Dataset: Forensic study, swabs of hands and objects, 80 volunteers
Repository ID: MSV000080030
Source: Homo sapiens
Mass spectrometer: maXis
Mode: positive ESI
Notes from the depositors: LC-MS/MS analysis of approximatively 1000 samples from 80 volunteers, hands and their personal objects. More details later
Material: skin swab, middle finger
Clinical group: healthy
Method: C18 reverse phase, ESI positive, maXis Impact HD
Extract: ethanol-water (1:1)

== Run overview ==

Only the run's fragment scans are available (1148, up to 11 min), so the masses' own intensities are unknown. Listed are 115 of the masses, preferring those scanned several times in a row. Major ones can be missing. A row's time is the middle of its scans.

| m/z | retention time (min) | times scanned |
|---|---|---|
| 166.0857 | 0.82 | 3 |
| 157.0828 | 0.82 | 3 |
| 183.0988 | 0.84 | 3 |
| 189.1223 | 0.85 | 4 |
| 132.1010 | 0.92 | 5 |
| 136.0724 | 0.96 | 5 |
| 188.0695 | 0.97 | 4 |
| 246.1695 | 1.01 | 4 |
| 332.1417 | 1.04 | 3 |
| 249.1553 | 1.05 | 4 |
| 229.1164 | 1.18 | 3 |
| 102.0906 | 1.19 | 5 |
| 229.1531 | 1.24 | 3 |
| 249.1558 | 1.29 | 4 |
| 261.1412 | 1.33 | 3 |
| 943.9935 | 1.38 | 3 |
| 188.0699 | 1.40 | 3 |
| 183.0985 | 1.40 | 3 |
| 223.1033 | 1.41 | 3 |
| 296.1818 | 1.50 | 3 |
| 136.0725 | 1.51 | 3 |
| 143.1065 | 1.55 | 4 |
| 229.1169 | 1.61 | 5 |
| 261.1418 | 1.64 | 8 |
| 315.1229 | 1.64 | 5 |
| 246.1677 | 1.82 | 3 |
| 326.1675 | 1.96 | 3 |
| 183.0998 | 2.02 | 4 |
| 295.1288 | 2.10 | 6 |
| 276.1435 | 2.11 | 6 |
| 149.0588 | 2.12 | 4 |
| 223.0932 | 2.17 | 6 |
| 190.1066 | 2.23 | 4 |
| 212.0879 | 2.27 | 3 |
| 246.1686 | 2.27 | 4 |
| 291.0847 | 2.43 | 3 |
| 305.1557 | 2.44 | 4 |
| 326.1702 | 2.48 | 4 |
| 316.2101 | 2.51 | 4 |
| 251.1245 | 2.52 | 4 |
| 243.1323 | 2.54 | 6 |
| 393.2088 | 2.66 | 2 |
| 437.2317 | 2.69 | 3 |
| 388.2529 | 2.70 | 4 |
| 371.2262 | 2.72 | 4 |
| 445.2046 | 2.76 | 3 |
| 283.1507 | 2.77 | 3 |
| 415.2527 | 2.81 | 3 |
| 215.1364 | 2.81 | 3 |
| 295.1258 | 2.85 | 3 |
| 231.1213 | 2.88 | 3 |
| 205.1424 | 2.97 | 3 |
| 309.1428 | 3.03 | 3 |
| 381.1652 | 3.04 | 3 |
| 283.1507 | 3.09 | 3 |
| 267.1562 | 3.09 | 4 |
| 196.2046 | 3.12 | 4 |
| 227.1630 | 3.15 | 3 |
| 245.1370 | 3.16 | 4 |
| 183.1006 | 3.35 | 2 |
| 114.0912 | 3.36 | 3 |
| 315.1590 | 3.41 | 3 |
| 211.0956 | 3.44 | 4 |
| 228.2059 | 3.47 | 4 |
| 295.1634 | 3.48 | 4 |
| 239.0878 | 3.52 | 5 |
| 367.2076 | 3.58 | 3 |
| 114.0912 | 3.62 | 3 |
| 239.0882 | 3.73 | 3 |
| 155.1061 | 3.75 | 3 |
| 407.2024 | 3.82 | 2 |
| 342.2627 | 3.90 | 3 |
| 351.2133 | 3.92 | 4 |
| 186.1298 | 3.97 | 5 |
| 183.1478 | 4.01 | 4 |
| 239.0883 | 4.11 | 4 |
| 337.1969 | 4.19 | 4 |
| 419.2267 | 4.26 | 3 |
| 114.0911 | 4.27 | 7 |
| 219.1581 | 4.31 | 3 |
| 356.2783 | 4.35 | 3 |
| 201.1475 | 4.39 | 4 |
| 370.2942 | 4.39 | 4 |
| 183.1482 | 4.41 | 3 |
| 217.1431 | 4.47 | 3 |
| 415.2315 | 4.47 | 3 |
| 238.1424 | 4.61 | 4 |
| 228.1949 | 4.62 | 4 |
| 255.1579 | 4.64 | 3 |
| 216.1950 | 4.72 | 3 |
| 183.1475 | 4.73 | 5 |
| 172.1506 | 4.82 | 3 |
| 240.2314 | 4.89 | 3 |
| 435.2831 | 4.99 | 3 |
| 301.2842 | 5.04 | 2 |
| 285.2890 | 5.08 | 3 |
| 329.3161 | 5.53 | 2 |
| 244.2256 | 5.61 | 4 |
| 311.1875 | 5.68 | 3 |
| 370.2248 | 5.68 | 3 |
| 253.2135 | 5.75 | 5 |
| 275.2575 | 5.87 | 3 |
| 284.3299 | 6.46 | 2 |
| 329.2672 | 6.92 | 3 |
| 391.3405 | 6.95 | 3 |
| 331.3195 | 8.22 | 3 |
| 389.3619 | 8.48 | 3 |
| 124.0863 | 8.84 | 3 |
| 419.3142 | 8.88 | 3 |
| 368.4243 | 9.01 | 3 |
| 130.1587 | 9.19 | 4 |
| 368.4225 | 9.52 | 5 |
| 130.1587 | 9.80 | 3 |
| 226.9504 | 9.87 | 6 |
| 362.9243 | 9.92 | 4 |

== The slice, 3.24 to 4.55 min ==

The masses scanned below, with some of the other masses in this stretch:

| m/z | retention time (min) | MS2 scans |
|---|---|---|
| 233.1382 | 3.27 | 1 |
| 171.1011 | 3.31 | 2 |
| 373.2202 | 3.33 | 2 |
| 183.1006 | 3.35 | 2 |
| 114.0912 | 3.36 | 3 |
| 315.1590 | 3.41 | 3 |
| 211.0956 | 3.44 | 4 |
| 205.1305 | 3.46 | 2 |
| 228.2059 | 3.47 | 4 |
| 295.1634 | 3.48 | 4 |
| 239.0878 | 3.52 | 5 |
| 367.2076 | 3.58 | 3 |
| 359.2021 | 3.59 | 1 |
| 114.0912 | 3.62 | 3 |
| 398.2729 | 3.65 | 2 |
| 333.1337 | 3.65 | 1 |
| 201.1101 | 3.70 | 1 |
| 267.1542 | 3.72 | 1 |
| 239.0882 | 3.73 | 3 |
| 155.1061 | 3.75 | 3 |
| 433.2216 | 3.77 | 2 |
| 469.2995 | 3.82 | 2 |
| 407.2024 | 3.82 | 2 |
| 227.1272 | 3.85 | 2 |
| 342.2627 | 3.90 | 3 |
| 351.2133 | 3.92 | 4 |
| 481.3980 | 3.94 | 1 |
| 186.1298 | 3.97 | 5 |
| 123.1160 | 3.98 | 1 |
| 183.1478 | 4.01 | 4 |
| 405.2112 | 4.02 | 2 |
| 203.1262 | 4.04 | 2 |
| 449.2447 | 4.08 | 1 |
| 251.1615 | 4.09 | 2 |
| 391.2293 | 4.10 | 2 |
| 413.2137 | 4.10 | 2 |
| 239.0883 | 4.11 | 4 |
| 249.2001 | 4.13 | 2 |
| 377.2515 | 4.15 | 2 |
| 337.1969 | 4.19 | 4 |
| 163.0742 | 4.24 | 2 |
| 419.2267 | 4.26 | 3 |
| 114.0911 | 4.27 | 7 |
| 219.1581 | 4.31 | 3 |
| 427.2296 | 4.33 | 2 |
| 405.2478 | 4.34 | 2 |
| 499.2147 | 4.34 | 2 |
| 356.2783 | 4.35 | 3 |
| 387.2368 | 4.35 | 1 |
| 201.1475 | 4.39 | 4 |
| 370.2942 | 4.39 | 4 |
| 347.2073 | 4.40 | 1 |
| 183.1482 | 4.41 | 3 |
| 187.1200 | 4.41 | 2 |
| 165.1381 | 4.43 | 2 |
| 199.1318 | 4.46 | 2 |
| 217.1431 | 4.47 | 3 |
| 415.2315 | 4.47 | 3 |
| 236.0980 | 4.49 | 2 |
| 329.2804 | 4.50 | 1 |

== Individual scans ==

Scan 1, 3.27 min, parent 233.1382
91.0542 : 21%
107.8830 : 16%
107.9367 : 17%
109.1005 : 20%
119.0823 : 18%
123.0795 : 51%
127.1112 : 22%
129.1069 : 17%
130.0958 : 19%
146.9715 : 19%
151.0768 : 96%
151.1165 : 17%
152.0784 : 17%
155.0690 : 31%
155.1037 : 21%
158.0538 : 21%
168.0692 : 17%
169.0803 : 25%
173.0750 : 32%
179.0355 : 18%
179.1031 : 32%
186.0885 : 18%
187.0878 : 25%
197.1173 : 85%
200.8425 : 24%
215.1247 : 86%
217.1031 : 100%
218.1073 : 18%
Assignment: Tentative composition C11H21O5+. This scan alone may not settle the call. Some main peaks are unassigned, so the spectrum may be mixed.

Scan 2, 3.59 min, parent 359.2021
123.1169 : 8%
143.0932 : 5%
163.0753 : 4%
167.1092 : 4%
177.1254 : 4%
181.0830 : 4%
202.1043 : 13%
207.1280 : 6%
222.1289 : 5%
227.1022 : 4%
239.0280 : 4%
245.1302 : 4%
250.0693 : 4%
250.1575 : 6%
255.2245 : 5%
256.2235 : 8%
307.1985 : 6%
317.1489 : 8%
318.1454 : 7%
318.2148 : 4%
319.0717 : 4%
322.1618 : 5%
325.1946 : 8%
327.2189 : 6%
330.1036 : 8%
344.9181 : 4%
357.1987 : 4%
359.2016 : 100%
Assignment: Tentative composition C16H32NaO7+. This ion alone may not settle the call.

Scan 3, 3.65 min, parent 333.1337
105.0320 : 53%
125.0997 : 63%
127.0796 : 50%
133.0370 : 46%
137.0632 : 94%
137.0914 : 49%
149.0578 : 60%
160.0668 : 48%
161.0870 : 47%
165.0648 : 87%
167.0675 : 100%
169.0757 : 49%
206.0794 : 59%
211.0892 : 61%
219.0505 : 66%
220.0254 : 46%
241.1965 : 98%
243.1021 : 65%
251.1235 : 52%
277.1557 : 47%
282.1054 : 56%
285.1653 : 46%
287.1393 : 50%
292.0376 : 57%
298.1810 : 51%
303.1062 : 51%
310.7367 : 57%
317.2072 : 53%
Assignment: Tentative composition C18H21O6+. The call may need more than this one scan. Some main peaks are unassigned, so the spectrum may be mixed.

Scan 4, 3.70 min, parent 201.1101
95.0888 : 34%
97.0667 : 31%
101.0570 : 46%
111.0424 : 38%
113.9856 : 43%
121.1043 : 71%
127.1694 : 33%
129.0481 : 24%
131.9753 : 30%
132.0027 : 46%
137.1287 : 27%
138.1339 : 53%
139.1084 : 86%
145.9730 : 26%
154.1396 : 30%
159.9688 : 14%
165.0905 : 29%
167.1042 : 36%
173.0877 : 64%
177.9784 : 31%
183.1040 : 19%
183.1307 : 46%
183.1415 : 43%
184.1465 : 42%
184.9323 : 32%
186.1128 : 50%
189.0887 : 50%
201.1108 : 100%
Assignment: Tentative composition C10H17O4+. This scan alone may not settle the call. Some main peaks are unassigned, so the spectrum may be mixed.

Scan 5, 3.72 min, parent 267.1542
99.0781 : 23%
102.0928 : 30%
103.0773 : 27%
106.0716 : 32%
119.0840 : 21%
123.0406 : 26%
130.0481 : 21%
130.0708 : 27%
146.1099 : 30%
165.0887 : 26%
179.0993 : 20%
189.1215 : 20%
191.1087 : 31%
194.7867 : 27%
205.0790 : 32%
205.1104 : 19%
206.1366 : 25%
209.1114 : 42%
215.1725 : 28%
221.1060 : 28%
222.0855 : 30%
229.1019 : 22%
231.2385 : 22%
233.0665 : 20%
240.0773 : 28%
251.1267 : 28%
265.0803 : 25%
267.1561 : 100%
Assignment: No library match. No confident formula.

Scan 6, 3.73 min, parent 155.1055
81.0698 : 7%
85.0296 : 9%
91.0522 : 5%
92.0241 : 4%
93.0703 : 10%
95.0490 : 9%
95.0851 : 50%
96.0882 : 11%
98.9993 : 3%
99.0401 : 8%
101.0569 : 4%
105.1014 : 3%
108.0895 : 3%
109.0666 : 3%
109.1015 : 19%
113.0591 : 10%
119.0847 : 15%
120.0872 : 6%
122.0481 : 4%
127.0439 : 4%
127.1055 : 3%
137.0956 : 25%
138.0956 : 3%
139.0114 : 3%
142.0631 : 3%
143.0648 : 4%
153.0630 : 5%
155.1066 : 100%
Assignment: C9H15O2+; most likely C9H14O2 as [M+H]+. No structure assigned. Confidence 0.94.
Possible structures for C9H14O2 [M+H]+ (probability): Octahydrocoumarin, trans-(-)-, O=C1CCC2CCCCC2O1 (0.33) | 5-pent-1-enyloxolan-2-one, CCCC=CC1CCC(=O)O1 (0.18) | 5-(3-methylbut-1-enyl)oxolan-2-one, CC(C)C=CC1CCC(=O)O1 (0.05) | 5-(2,2-dimethylcyclopropyl)oxolan-2-one, CC1(C)CC1C1CCC(=O)O1 (0.03) | other (0.41)
Annotated peaks: 155.1066 = C9H15O2+ precursor | 137.0956 = C9H13O+ | 119.0847 = C9H11+ | 113.0591 = C6H9O2+ | 109.1015 = C8H13+ | 95.0851 = C7H11+ | 95.0490 = C6H7O+ | 93.0703 = C7H9+ | 81.0698 = C6H9+

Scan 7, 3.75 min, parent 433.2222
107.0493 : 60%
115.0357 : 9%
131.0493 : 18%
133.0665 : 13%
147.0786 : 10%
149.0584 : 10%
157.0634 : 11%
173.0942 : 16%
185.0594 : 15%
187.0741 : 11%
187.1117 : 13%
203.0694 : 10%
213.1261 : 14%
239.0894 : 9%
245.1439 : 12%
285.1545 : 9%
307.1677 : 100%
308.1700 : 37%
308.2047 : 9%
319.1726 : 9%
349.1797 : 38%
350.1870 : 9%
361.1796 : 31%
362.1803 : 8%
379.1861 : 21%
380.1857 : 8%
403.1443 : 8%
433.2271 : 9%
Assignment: C24H33O7+; most likely C24H32O7 as [M+H]+. No structure assigned. Confidence 0.95.
Annotated peaks: 361.1796 = C24H25O3+ | 349.1797 = C23H25O3+ | 319.1726 = C15H27O7+ | 307.1677 = C21H23O2+ | 239.0894 = C12H15O5+ | 213.1261 = C15H17O+ | 203.0694 = C12H11O3+ | 187.1117 = C13H15O+ | 187.0741 = C12H11O2+ | 185.0594 = C12H9O2+ | 157.0634 = C11H9O+ | 149.0584 = C9H9O2+ | 131.0493 = C9H7O+ | 107.0493 = C7H7O+

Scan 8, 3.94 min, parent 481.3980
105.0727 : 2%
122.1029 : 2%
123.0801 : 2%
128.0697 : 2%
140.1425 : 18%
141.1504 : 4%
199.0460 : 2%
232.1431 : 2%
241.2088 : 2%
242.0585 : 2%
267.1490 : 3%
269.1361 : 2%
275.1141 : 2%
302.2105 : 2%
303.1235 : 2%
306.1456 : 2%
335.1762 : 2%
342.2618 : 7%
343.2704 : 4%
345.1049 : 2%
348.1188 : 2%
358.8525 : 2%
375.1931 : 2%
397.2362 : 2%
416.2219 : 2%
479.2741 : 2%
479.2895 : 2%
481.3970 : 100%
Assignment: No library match. Formula candidates: C28H53N2O4+ 0.14. By mass alone: 140.1425 C9H18N+.

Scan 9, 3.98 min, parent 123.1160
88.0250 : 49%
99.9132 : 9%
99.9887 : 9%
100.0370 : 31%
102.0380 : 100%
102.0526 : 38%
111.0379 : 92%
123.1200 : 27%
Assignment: Tentative composition C9H15+. May be an in-source fragment. Some main peaks are unassigned, so the spectrum may be mixed.

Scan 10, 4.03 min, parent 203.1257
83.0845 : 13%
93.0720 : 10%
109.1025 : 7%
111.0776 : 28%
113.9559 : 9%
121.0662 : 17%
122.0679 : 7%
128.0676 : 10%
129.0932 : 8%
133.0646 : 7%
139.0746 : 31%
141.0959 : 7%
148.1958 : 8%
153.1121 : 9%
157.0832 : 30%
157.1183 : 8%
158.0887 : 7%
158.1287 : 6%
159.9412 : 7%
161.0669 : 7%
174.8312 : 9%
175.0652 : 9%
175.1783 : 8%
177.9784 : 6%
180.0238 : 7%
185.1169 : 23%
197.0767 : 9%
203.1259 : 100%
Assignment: The ion is C10H19O4+. This scan alone may not settle the call.

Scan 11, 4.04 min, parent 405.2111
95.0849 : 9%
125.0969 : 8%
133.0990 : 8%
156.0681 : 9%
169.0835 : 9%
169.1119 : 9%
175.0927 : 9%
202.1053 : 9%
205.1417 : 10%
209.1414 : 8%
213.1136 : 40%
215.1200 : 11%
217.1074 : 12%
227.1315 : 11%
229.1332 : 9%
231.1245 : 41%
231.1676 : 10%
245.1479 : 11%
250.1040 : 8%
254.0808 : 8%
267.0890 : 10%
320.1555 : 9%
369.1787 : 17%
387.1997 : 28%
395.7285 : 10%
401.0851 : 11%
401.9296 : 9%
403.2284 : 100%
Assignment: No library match. No confident formula. Precursor loses H2O to 387.1997. By mass alone: 95.0849 C7H11+.

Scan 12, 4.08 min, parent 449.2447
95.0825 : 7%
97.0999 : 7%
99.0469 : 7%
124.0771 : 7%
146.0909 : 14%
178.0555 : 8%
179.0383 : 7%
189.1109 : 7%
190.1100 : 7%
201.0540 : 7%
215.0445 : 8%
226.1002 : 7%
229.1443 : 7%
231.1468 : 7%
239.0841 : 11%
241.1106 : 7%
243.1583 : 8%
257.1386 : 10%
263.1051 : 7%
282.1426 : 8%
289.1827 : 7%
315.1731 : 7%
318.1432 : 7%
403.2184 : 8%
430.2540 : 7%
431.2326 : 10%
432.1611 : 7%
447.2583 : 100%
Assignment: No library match. No confident formula. By mass alone: 146.0909 C5H12N3O2+, 97.0999 C7H13+.

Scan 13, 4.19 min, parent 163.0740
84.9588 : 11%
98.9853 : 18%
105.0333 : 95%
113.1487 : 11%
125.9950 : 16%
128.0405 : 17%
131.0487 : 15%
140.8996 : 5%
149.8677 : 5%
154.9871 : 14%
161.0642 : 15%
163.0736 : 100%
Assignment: C10H11O2+; most likely C10H10O2 as [M+H]+. No structure assigned. This scan alone may not settle the call. Confidence 0.89.
Possible structures for C10H10O2 [M+H]+ (probability): Allyl benzoate, C=CCOC(=O)c1ccccc1 (0.22) | Benzoylacetone, CC(=O)CC(=O)c1ccccc1 (0.09) | [6-(2-methoxyethenyl)cyclohexa-2,4-dien-1-ylidene]methanone, COC=CC1C=CC=CC1=C=O (0.08) | other (0.61)
Annotated peaks: 163.0736 = C10H11O2+ precursor | 131.0487 = C9H7O+ | 105.0333 = C7H5O+

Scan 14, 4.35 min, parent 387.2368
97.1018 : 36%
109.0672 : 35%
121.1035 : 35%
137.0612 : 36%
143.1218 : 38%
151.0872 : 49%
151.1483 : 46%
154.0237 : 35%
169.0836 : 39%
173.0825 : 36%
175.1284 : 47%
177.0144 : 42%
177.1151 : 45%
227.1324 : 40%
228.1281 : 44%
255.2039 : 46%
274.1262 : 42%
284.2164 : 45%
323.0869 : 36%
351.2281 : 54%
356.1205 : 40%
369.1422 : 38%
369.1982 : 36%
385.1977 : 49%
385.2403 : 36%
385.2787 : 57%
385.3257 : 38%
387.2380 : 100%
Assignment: The ion is C20H35O7+. This ion alone may not settle the call. Some main peaks are unassigned, so the spectrum may be mixed.

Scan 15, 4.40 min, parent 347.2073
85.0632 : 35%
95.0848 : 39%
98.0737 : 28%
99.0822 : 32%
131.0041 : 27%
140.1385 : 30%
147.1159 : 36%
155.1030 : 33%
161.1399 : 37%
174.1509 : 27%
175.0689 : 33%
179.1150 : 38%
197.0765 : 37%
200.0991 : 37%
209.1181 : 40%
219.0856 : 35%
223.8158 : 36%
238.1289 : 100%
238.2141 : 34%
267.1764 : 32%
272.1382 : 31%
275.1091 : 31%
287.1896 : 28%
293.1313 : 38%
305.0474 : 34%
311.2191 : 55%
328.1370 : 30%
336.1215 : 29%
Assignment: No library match. No confident formula. By mass alone: 161.1399 C6H17N4O+, 147.1159 C11H15+, 95.0848 C7H11+.

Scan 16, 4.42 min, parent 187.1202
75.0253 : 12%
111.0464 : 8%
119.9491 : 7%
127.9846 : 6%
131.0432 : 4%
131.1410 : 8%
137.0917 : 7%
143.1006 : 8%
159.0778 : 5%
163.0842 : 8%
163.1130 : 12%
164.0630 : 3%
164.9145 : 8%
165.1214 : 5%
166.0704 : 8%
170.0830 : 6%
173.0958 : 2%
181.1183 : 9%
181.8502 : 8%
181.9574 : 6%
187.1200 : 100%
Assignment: Tentative composition C10H16N2Na+. This ion alone may not settle the call.

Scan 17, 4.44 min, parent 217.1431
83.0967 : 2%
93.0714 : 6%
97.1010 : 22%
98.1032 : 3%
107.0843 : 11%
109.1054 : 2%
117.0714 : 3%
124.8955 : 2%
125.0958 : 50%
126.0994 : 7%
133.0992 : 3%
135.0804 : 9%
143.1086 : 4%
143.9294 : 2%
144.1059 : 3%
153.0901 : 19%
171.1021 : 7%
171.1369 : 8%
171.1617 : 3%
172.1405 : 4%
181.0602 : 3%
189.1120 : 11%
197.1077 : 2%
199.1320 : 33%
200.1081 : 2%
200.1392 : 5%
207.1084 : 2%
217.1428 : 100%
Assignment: The ion is C11H21O4+. Confidence 1.00.
Annotated peaks: 217.1428 = C11H21O4+ precursor | 199.1320 = C11H19O3+ | 189.1120 = C9H17O4+ | 171.1369 = C10H19O2+ | 171.1021 = C9H15O3+ | 153.0901 = C9H13O2+ | 135.0804 = C9H11O+ | 125.0958 = C8H13O+ | 107.0843 = C8H11+ | 97.1010 = C7H13+

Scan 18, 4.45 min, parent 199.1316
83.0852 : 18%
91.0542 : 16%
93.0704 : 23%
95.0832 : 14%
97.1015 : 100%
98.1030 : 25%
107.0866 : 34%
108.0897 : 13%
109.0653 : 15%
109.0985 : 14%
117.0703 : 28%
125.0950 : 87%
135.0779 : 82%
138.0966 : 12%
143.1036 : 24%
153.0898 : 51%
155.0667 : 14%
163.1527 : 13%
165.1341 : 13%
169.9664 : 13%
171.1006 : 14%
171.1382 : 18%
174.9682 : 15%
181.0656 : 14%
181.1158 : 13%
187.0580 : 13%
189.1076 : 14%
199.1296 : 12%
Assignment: The ion is C11H19O3+.

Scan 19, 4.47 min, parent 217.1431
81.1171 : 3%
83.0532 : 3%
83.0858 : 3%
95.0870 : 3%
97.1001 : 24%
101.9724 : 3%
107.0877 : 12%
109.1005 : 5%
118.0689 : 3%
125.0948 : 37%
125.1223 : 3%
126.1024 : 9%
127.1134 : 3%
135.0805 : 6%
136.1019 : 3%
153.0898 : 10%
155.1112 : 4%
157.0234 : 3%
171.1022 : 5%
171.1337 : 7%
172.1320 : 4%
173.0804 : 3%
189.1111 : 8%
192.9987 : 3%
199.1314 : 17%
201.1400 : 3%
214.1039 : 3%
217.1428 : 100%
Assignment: The ion is C11H21O4+. Confidence 1.00.
Annotated peaks: 217.1428 = C11H21O4+ precursor | 199.1314 = C11H19O3+ | 189.1111 = C9H17O4+ | 173.0804 = C8H13O4+ | 171.1022 = C9H15O3+ | 153.0898 = C9H13O2+ | 135.0805 = C9H11O+ | 125.0948 = C8H13O+ | 109.1005 = C8H13+ | 97.1001 = C7H13+ | 83.0858 = C6H11+

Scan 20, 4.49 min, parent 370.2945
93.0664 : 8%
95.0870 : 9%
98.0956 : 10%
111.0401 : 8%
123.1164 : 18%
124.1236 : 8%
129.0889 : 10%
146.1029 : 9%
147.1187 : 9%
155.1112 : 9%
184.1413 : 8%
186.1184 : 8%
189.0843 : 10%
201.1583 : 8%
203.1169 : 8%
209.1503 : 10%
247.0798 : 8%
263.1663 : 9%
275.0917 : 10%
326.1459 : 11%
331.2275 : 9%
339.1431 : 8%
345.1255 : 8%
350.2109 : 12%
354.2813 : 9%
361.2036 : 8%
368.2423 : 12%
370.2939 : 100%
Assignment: Tentative composition C21H40NO4+.

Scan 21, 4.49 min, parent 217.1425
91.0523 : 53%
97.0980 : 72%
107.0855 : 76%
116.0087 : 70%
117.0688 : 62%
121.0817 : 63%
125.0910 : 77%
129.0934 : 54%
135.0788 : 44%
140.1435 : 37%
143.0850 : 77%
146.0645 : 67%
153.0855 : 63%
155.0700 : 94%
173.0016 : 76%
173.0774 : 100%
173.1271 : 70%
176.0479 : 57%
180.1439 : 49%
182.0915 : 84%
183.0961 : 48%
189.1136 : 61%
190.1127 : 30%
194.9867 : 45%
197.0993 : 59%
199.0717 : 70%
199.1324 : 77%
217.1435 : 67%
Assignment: Tentative composition C11H21O4+. Some main peaks are unassigned, so the spectrum may be mixed.

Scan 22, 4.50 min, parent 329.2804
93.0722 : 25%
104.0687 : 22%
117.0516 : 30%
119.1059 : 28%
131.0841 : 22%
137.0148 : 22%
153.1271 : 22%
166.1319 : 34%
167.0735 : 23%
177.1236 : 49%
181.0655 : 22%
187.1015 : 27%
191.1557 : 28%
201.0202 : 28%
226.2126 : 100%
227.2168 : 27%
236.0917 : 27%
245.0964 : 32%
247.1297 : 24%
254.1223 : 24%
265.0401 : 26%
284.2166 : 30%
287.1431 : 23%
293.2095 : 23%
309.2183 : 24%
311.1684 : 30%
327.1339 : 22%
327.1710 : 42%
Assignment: Tentative composition C18H37N2O3+. This scan alone may not settle the call. Some main peaks are unassigned, so the spectrum may be mixed.

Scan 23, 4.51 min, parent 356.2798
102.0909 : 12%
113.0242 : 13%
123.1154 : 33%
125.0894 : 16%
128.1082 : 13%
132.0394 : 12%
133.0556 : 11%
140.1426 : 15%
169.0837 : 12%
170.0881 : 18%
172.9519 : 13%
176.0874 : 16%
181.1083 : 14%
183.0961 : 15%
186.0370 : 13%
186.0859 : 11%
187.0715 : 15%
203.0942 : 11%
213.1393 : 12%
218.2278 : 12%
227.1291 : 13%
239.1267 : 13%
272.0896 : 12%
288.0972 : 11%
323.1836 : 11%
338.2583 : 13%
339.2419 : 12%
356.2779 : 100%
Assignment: Tentative composition C20H38NO4+. This scan alone may not settle the call.

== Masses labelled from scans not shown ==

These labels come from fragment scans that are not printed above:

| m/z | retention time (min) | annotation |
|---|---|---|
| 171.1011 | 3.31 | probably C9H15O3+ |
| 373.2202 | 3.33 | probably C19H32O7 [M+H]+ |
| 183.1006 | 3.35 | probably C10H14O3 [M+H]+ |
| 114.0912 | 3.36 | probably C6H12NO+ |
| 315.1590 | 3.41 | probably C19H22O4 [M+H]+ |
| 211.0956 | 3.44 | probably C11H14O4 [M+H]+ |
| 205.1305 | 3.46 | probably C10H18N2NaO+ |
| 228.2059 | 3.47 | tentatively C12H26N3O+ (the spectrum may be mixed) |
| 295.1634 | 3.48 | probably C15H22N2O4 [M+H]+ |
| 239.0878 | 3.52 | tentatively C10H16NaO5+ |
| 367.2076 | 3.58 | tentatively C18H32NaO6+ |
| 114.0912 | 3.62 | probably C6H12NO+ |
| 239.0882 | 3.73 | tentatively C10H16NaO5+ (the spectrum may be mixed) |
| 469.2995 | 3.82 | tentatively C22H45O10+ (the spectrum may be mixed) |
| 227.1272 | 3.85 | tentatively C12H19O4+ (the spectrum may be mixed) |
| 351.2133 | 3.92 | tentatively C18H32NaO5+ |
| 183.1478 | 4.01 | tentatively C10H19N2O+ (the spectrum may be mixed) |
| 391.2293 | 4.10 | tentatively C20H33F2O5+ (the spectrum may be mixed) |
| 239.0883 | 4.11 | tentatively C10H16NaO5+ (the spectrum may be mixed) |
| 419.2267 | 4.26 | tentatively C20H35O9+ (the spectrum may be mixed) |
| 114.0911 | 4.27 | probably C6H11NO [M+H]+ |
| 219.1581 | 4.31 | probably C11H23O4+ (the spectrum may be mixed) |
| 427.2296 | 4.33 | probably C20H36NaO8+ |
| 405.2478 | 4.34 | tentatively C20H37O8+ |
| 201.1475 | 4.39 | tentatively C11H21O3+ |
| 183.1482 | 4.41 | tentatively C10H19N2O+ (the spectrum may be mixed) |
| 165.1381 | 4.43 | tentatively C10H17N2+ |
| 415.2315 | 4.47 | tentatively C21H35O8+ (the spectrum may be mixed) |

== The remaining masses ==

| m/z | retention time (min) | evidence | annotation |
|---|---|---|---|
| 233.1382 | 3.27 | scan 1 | tentatively C11H21O5+ (the spectrum may be mixed) |
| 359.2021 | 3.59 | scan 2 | tentatively C16H32NaO7+ |
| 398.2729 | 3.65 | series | probably a PEG-type polymer or detergent, in a series 44.026 Da apart in neutral mass |
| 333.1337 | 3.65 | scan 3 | tentatively C18H21O6+ (the spectrum may be mixed) |
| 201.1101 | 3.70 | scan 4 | tentatively C10H17O4+ (the spectrum may be mixed) |
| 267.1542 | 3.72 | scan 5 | unknown |
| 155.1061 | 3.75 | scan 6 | probably C9H14O2 [M+H]+ |
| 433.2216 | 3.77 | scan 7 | probably C24H32O7 [M+H]+ |
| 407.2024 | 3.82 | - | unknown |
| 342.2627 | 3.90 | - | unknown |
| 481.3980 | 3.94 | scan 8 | unknown |
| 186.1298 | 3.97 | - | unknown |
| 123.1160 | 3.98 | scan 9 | tentatively C9H15+ (the spectrum may be mixed) |
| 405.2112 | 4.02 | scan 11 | unknown |
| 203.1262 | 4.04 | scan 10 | probably C10H19O4+ |
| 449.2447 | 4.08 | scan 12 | unknown |
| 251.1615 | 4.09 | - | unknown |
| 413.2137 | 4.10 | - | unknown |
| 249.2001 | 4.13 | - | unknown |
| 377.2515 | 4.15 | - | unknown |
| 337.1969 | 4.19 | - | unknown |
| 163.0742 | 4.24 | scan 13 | probably C10H10O2 [M+H]+ |
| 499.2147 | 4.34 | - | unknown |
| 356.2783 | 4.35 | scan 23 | tentatively C20H38NO4+ |
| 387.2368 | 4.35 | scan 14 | probably C20H35O7+ (the spectrum may be mixed) |
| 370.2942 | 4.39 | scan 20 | tentatively C21H40NO4+ |
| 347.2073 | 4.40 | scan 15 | unknown |
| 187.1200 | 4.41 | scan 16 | tentatively C10H16N2Na+ |
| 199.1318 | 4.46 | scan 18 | probably C11H19O3+ |
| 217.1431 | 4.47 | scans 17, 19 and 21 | C11H21O4+ |
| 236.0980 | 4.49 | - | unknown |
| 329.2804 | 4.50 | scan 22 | tentatively C18H37N2O3+ (the spectrum may be mixed) |